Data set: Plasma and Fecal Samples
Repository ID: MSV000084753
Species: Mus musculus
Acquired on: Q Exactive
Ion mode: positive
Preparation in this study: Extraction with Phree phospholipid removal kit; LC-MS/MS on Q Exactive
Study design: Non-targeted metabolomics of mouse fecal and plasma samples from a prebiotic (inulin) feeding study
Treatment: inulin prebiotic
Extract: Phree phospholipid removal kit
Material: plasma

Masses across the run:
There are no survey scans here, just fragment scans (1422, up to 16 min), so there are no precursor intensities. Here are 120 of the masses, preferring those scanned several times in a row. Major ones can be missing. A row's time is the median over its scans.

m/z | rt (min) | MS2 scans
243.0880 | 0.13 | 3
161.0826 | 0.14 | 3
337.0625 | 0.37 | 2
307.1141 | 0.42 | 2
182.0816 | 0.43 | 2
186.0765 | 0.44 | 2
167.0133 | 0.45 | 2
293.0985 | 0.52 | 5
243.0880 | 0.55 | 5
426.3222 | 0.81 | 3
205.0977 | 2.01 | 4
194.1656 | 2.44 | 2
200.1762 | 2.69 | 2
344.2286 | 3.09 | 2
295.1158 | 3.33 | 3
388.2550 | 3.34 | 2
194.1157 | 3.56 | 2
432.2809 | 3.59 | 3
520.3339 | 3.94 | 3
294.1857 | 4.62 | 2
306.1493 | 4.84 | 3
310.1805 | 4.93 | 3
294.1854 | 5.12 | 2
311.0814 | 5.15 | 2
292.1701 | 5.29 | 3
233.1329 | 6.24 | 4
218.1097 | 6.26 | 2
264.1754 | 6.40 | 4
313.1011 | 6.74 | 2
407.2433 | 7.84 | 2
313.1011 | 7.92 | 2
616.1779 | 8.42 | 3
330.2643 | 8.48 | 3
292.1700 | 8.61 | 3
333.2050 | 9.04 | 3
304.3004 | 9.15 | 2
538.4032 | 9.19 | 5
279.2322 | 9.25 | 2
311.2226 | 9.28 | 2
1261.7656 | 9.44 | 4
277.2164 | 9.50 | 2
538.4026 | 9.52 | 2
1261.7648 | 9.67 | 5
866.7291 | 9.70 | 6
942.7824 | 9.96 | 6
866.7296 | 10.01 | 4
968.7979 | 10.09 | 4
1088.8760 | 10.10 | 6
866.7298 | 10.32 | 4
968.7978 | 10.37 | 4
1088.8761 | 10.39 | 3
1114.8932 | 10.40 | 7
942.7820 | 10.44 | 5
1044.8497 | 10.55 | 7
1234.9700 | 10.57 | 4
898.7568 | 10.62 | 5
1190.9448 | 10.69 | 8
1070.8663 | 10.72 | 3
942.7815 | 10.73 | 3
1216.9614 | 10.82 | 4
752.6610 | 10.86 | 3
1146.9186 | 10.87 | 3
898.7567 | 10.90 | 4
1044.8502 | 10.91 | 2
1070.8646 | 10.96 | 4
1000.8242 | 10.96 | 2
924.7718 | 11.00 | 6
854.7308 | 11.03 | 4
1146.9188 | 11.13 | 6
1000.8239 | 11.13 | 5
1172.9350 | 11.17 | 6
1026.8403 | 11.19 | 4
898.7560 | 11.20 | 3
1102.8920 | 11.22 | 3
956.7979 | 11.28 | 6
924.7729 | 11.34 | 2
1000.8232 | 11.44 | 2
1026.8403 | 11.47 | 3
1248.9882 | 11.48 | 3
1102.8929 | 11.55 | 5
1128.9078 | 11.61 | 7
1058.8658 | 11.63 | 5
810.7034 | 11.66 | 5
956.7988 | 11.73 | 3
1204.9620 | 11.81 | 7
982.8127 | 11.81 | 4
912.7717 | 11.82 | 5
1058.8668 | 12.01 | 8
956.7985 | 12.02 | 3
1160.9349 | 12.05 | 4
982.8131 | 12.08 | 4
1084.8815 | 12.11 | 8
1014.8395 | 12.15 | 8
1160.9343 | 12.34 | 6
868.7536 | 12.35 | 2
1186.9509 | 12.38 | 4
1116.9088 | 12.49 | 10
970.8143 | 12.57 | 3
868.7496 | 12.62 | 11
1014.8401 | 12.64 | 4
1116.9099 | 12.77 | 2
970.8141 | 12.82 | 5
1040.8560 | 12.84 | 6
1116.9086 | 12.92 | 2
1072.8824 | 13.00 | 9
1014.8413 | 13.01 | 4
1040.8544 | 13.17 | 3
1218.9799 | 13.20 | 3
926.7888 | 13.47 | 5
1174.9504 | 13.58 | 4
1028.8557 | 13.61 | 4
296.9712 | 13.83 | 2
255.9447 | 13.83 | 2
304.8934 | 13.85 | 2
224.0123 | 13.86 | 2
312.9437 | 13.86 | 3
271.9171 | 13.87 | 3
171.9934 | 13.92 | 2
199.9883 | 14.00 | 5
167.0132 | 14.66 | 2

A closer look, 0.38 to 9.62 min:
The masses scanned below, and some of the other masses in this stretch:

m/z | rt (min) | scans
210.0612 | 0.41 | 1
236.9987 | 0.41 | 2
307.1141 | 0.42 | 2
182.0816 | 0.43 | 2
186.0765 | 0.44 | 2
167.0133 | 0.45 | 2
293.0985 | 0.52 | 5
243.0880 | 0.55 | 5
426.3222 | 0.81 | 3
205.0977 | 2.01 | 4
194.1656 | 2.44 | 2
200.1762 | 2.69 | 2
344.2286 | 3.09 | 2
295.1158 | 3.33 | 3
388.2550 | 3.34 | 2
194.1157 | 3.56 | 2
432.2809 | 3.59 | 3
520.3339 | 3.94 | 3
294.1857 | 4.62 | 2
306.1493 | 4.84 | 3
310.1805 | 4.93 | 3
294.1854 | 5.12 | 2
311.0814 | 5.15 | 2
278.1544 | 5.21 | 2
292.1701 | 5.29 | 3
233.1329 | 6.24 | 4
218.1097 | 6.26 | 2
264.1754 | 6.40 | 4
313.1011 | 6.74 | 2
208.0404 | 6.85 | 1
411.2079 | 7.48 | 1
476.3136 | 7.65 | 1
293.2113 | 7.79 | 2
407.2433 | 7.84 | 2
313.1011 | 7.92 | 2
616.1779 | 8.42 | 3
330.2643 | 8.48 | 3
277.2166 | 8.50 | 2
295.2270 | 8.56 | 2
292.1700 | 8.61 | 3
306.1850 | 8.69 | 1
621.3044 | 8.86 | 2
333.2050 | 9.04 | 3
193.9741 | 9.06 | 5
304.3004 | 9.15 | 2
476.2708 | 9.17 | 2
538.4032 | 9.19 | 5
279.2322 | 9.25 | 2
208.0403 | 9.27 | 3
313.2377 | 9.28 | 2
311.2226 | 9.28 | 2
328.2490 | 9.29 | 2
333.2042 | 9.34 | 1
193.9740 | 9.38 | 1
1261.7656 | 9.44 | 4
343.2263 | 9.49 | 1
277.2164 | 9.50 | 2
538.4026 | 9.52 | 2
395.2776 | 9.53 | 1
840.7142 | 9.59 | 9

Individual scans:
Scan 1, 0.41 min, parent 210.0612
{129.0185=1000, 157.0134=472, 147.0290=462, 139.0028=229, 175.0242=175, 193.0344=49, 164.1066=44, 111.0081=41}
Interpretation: Citric acid, C6H8O7, [M+NH4]+, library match (level 2). SMILES O=C(O)CC(O)(CC(=O)O)C(=O)O.
Peak formulas, by exact mass:
  193.0344 = C6H9O7+ (loss of NH3)
  175.0242 = C6H7O6+ (loss of H2O + NH3)
  157.0134 = C6H5O5+ (loss of 2 H2O + NH3)
  147.0290 = C5H7O5+ (loss of CH5NO2)
  129.0185 = C5H5O4+
  111.0081 = C5H3O3+

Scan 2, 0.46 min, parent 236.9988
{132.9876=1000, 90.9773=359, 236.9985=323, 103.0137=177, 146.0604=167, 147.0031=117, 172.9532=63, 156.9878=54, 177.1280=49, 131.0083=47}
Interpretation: Comes out with scan 1, and together they fit one molecule, C6H8O7, as [M+NH4]+ there and [M+2Na-H]+ here. Going by this scan only: Likely inorganic or metal-containing ion. A better scan would help confirm this. (p = 0.78)

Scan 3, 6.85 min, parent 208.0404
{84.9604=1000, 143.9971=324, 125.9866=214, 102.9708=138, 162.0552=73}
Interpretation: Probably not a sample metabolite as such: calcium adduct ion, CaC7H10N3O2+. (p = 0.80)

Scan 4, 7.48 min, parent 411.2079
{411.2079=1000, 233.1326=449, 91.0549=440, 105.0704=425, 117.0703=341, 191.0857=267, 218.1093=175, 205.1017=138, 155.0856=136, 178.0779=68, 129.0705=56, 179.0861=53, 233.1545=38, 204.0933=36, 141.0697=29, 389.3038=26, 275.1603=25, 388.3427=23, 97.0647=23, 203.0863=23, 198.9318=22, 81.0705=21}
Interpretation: By mass alone: 155.0856 C12H11+, 141.0697 C11H9+, 129.0705 C10H9+, 117.0703 C9H9+, 105.0704 C8H9+, 97.0647 C6H9O+, 91.0549 C7H7+. Commonly read as 91.0549 (benzyl or tropylium), though other structures fit. Ranked ion formulas (unconfirmed): C27H27N2O2+, score 0.40.

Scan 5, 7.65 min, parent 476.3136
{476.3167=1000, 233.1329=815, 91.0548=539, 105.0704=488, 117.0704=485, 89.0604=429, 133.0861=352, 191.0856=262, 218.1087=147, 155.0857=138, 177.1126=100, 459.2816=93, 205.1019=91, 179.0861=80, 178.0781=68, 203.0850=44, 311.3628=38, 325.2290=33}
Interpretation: By mass alone: 155.0857 C12H11+, 133.0861 C6H13O3+, 117.0704 C9H9+, 105.0704 C8H9+, 91.0548 C7H7+, 89.0604 C4H9O2+. Commonly read as 133.0861 (polyethylene glycol unit), 91.0548 (benzyl or tropylium), 89.0604 (polyethylene glycol unit), though other structures fit. Ranked ion formulas (unconfirmed): C24H47NO6P+, score 0.33.

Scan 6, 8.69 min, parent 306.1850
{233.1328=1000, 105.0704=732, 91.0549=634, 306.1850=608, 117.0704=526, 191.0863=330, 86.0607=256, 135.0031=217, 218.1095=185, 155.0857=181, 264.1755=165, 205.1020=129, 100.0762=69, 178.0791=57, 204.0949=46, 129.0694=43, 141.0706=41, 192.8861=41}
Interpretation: [M+H]+ of C21H23NO, probably CC(=O)N(C)CCC=C1c2ccccc2CCc2ccccc21. (p = 0.73).
Peak formulas, by exact mass:
  306.1850 = C21H24NO+ (precursor)
  264.1755 = C19H22N+ (loss of C2H2O)
  233.1328 = C18H17+ from *CCC=C1c2ccccc2CCc2ccccc21
  218.1095 = C17H14+•
  205.1020 = C16H13+ from *C=C1c2ccccc2CCc2ccccc21
  191.0863 = C15H11+
  155.0857 = C12H11+
  141.0706 = C11H9+
  129.0694 = C10H9+
  117.0704 = C9H9+
  105.0704 = C8H9+
  100.0762 = C5H10NO+ from *CCN(C)C(C)=O
  91.0549 = C7H7+ benzyl/tropylium
  86.0607 = C4H8NO+ from *CN(C)C(C)=O
Possible structures for C21H23NO [M+H]+ (probability):
  0.73 CC(=O)N(C)CCC=C1c2ccccc2CCc2ccccc21
  0.27 something else

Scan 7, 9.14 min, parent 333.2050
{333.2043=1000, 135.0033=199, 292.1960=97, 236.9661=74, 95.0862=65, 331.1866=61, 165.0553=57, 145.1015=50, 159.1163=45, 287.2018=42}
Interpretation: Best ion formula, uncertain: C18H30NaO4+. A better scan would help confirm this.

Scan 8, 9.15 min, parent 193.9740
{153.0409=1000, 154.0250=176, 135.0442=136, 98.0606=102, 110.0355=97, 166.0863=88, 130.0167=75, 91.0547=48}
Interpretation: Unassigned.

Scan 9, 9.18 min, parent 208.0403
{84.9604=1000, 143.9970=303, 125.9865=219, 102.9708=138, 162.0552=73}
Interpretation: Probably not a sample metabolite as such: calcium adduct ion, CaC7H10N3O2+. (p = 0.80)

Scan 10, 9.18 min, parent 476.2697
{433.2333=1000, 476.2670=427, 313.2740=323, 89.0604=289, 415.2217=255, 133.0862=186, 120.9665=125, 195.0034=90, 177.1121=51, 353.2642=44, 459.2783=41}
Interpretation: By mass alone: 133.0862 C6H13O3+, 89.0604 C4H9O2+. Commonly read as 133.0862 (polyethylene glycol unit), 89.0604 (polyethylene glycol unit), though other structures fit.

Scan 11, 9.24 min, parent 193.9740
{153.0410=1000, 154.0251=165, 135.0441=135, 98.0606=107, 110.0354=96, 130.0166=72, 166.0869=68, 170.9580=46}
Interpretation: Not annotated.

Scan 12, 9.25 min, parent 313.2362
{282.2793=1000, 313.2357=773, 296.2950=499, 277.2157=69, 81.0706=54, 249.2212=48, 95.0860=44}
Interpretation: Best ion formula, uncertain: C16H34NaO4+. This ion alone may not settle the call. Much of the strong signal is not assigned to this ion.

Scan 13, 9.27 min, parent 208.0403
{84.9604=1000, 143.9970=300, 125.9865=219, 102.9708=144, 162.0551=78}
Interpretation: Probably not a sample metabolite as such: calcium adduct ion, CaC7H10N3O2+. (p = 0.80)

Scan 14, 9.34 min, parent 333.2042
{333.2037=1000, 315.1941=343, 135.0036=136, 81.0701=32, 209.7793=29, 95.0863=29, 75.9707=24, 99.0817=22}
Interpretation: Best ion formula, uncertain: C18H30NaO4+. (p = 0.72).
Peak formulas, by exact mass:
  333.2037 = C18H30NaO4+ (precursor)
  315.1941 = C18H28NaO3+ (loss of H2O)
  95.0863 = C7H11+
  81.0701 = C6H9+
Possible structures for C18H30O4 [M+Na]+ (probability):
  0.07 CC(C)=CCCC(C)=CCC1CC(O)C(CC(C)O)C(=O)O1
  0.93 something else

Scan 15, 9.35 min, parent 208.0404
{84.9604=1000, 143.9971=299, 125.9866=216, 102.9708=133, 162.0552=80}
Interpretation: Probably not a sample metabolite as such: calcium adduct ion, CaC7H10N3O2+. (p = 0.80)

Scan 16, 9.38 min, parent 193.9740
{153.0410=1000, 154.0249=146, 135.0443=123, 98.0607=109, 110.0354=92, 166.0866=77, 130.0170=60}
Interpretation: Unknown.

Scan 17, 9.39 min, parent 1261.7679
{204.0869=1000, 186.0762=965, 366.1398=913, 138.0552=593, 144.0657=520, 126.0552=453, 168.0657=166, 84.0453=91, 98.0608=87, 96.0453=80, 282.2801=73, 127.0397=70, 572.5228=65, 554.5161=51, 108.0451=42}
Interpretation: By mass alone: 168.0657 C8H10NO3+, 144.0657 C6H10NO3+, 138.0552 C7H8NO2+, 127.0397 C6H7O3+, 126.0552 C6H8NO2+, 98.0608 C5H8NO+.

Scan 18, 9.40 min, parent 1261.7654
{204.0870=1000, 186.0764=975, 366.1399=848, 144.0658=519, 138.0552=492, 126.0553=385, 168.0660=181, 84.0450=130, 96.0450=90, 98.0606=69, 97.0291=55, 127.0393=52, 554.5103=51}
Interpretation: By mass alone: 168.0660 C8H10NO3+, 144.0658 C6H10NO3+, 138.0552 C7H8NO2+, 127.0393 C6H7O3+, 126.0553 C6H8NO2+, 98.0606 C5H8NO+, 97.0291 C5H5O2+, 96.0450 C5H6NO+, 84.0450 C4H6NO+.

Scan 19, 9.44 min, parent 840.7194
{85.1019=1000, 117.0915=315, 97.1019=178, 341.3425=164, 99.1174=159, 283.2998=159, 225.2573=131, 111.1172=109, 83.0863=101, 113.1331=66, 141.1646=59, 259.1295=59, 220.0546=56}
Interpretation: By mass alone: 141.1646 C10H21+, 117.0915 C6H13O2+, 113.1331 C8H17+, 111.1172 C8H15+, 99.1174 C7H15+, 97.1019 C7H13+, 85.1019 C6H13+, 83.0863 C6H11+.

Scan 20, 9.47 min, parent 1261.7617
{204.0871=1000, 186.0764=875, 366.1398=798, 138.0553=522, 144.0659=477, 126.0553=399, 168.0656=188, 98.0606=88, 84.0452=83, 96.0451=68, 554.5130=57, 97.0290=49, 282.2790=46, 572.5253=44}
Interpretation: By mass alone: 168.0656 C8H10NO3+, 144.0659 C6H10NO3+, 138.0553 C7H8NO2+, 126.0553 C6H8NO2+, 98.0606 C5H8NO+, 96.0451 C5H6NO+.

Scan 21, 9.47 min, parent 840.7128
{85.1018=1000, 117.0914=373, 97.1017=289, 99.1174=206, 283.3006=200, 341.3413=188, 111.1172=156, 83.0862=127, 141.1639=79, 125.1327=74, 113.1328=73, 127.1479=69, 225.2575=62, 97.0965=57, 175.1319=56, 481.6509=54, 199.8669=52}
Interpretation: Likely formula C46H94O11 ([M+NH4]+, ion C46H98NO11+). (p = 0.88).
Peak formulas, by exact mass:
  341.3413 = C22H45O2+
  283.3006 = C19H39O+
  225.2575 = C16H33+
  141.1639 = C10H21+
  127.1479 = C9H19+
  125.1327 = C9H17+
  117.0914 = C6H13O2+
  113.1328 = C8H17+
  111.1172 = C8H15+
  99.1174 = C7H15+
  97.1017 = C7H13+
  85.1018 = C6H13+
  83.0862 = C6H11+
Possible structures for C46H94O11 [M+NH4]+ (probability):
  0.20 CCCCCCCCCCCCCCCCOCC(C)OCC(C)OCC(C)OCC(C)OCC(C)OCC(C)OCC(C)OCC(C)OCC(C)OCC(C)O (in silico)
  0.80 something else

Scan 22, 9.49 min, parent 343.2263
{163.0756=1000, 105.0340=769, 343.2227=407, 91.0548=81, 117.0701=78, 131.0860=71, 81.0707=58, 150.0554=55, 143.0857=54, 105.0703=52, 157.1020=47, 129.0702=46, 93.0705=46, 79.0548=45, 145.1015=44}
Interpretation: Ranked ion formulas (unconfirmed): C22H31O3+, score 0.86. Assuming C22H31O3+: peaks explained: 163.0756 C10H11O2+, 157.1020 C12H13+, 145.1015 C11H13+, 143.0857 C11H11+, 131.0860 C10H11+, 129.0702 C10H9+, 117.0701 C9H9+, 105.0703 C8H9+, 105.0340 C7H5O+, 93.0705 C7H9+, 91.0548 C7H7+, 81.0707 C6H9+, 79.0548 C6H7+.

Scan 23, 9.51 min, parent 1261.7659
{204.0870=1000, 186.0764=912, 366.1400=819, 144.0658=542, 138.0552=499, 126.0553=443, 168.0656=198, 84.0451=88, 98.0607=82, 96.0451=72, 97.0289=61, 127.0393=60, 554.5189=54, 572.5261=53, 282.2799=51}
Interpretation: By mass alone: 168.0656 C8H10NO3+, 144.0658 C6H10NO3+, 138.0552 C7H8NO2+, 127.0393 C6H7O3+, 126.0553 C6H8NO2+, 98.0607 C5H8NO+, 97.0289 C5H5O2+, 96.0451 C5H6NO+, 84.0451 C4H6NO+.

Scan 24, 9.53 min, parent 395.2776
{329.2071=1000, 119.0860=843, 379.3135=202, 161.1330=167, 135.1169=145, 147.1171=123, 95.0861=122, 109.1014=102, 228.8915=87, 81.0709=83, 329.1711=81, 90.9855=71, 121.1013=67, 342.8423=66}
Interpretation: Ion formula C21H40NaO5+; adduct and structure open. This ion alone may not settle the call. (p = 0.98).
Peak formulas, by exact mass:
  161.1330 = C12H17+
  147.1171 = C11H15+
  135.1169 = C10H15+
  121.1013 = C9H13+
  119.0860 = C9H11+
  109.1014 = C8H13+
  95.0861 = C7H11+
  81.0709 = C6H9+

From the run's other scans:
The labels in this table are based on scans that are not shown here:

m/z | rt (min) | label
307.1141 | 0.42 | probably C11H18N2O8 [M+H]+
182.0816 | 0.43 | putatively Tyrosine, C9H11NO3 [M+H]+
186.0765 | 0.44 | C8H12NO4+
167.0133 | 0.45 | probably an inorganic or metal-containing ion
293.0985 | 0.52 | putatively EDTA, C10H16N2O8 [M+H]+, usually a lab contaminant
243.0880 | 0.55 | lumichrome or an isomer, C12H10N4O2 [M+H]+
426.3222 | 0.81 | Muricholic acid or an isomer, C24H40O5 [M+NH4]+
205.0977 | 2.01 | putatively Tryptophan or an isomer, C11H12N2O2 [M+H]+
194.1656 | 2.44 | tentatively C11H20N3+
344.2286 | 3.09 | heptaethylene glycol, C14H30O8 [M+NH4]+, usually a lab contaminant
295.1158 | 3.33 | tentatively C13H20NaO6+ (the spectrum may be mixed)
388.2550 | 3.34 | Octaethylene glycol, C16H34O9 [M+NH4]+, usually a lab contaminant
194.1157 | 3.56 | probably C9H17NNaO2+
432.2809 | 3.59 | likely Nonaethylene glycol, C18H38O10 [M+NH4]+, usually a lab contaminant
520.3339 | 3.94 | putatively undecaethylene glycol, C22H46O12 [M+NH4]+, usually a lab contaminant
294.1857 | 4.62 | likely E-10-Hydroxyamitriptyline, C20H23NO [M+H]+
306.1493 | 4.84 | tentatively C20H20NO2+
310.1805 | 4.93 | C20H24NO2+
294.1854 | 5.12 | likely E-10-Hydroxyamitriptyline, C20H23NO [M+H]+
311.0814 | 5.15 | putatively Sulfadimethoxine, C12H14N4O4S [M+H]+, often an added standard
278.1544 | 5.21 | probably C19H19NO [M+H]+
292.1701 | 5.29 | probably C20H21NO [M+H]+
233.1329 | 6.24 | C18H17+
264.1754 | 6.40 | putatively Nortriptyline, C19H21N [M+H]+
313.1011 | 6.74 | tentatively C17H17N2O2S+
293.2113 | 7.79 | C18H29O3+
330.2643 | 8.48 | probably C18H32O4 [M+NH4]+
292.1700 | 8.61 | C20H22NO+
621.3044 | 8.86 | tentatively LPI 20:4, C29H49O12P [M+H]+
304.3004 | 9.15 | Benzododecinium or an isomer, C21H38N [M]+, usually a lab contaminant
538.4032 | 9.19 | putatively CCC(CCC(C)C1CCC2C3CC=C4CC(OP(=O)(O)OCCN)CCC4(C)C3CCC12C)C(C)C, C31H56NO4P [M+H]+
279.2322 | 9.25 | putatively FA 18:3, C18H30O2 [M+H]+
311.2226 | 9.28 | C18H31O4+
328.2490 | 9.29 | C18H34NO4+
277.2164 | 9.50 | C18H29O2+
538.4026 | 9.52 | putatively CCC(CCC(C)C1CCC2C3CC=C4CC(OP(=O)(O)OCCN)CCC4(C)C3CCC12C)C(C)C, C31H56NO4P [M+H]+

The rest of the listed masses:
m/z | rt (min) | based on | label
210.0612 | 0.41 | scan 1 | putatively Citric acid, C6H8O7 [M+NH4]+
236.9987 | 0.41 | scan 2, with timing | probably [M+2Na-H]+ of the molecule that gives 210.0612 (putatively Citric acid)
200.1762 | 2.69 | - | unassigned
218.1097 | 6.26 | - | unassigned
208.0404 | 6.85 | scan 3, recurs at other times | probably a calcium adduct ion (perhaps background, or a peak's tail)
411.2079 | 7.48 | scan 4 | unassigned
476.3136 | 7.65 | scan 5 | unassigned
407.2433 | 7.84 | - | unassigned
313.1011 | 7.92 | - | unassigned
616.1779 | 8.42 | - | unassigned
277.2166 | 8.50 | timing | probably [M+H-2H2O]+ of the molecule that gives 330.2643 (C18H32O4)
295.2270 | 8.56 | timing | probably [M+H-H2O]+ of the molecule that gives 330.2643 (C18H32O4)
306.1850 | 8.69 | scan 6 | likely CC(=O)N(C)CCC=C1c2ccccc2CCc2ccccc21, C21H23NO [M+H]+
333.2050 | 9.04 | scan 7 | tentatively C18H30NaO4+
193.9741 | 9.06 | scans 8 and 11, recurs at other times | unassigned (perhaps background, or a peak's tail)
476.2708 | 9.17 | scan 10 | unassigned
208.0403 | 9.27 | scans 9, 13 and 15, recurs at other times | probably a calcium adduct ion (perhaps background, or a peak's tail)
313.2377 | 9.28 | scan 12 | tentatively C16H34NaO4+ (the spectrum may be mixed)
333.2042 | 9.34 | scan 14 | tentatively C18H30NaO4+
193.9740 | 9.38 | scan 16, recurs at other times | unassigned (perhaps background, or a peak's tail)
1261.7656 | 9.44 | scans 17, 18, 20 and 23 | unassigned
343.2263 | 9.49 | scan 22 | unassigned
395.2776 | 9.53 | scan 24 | probably C21H40NaO5+
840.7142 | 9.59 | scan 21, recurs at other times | probably C46H94O11 [M+NH4]+ (perhaps background, or a peak's tail)

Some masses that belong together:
- At 0.41 min, 2 masses probably come from one molecule, putatively Citric acid (C6H8O7): 210.0612 [M+NH4]+ and 236.9987 [M+2Na-H]+.
- At 8.48 min, 3 masses probably come from one molecule, C18H32O4: 330.2643 [M+NH4]+, 295.2270 [M+H-H2O]+ and 277.2166 [M+H-2H2O]+.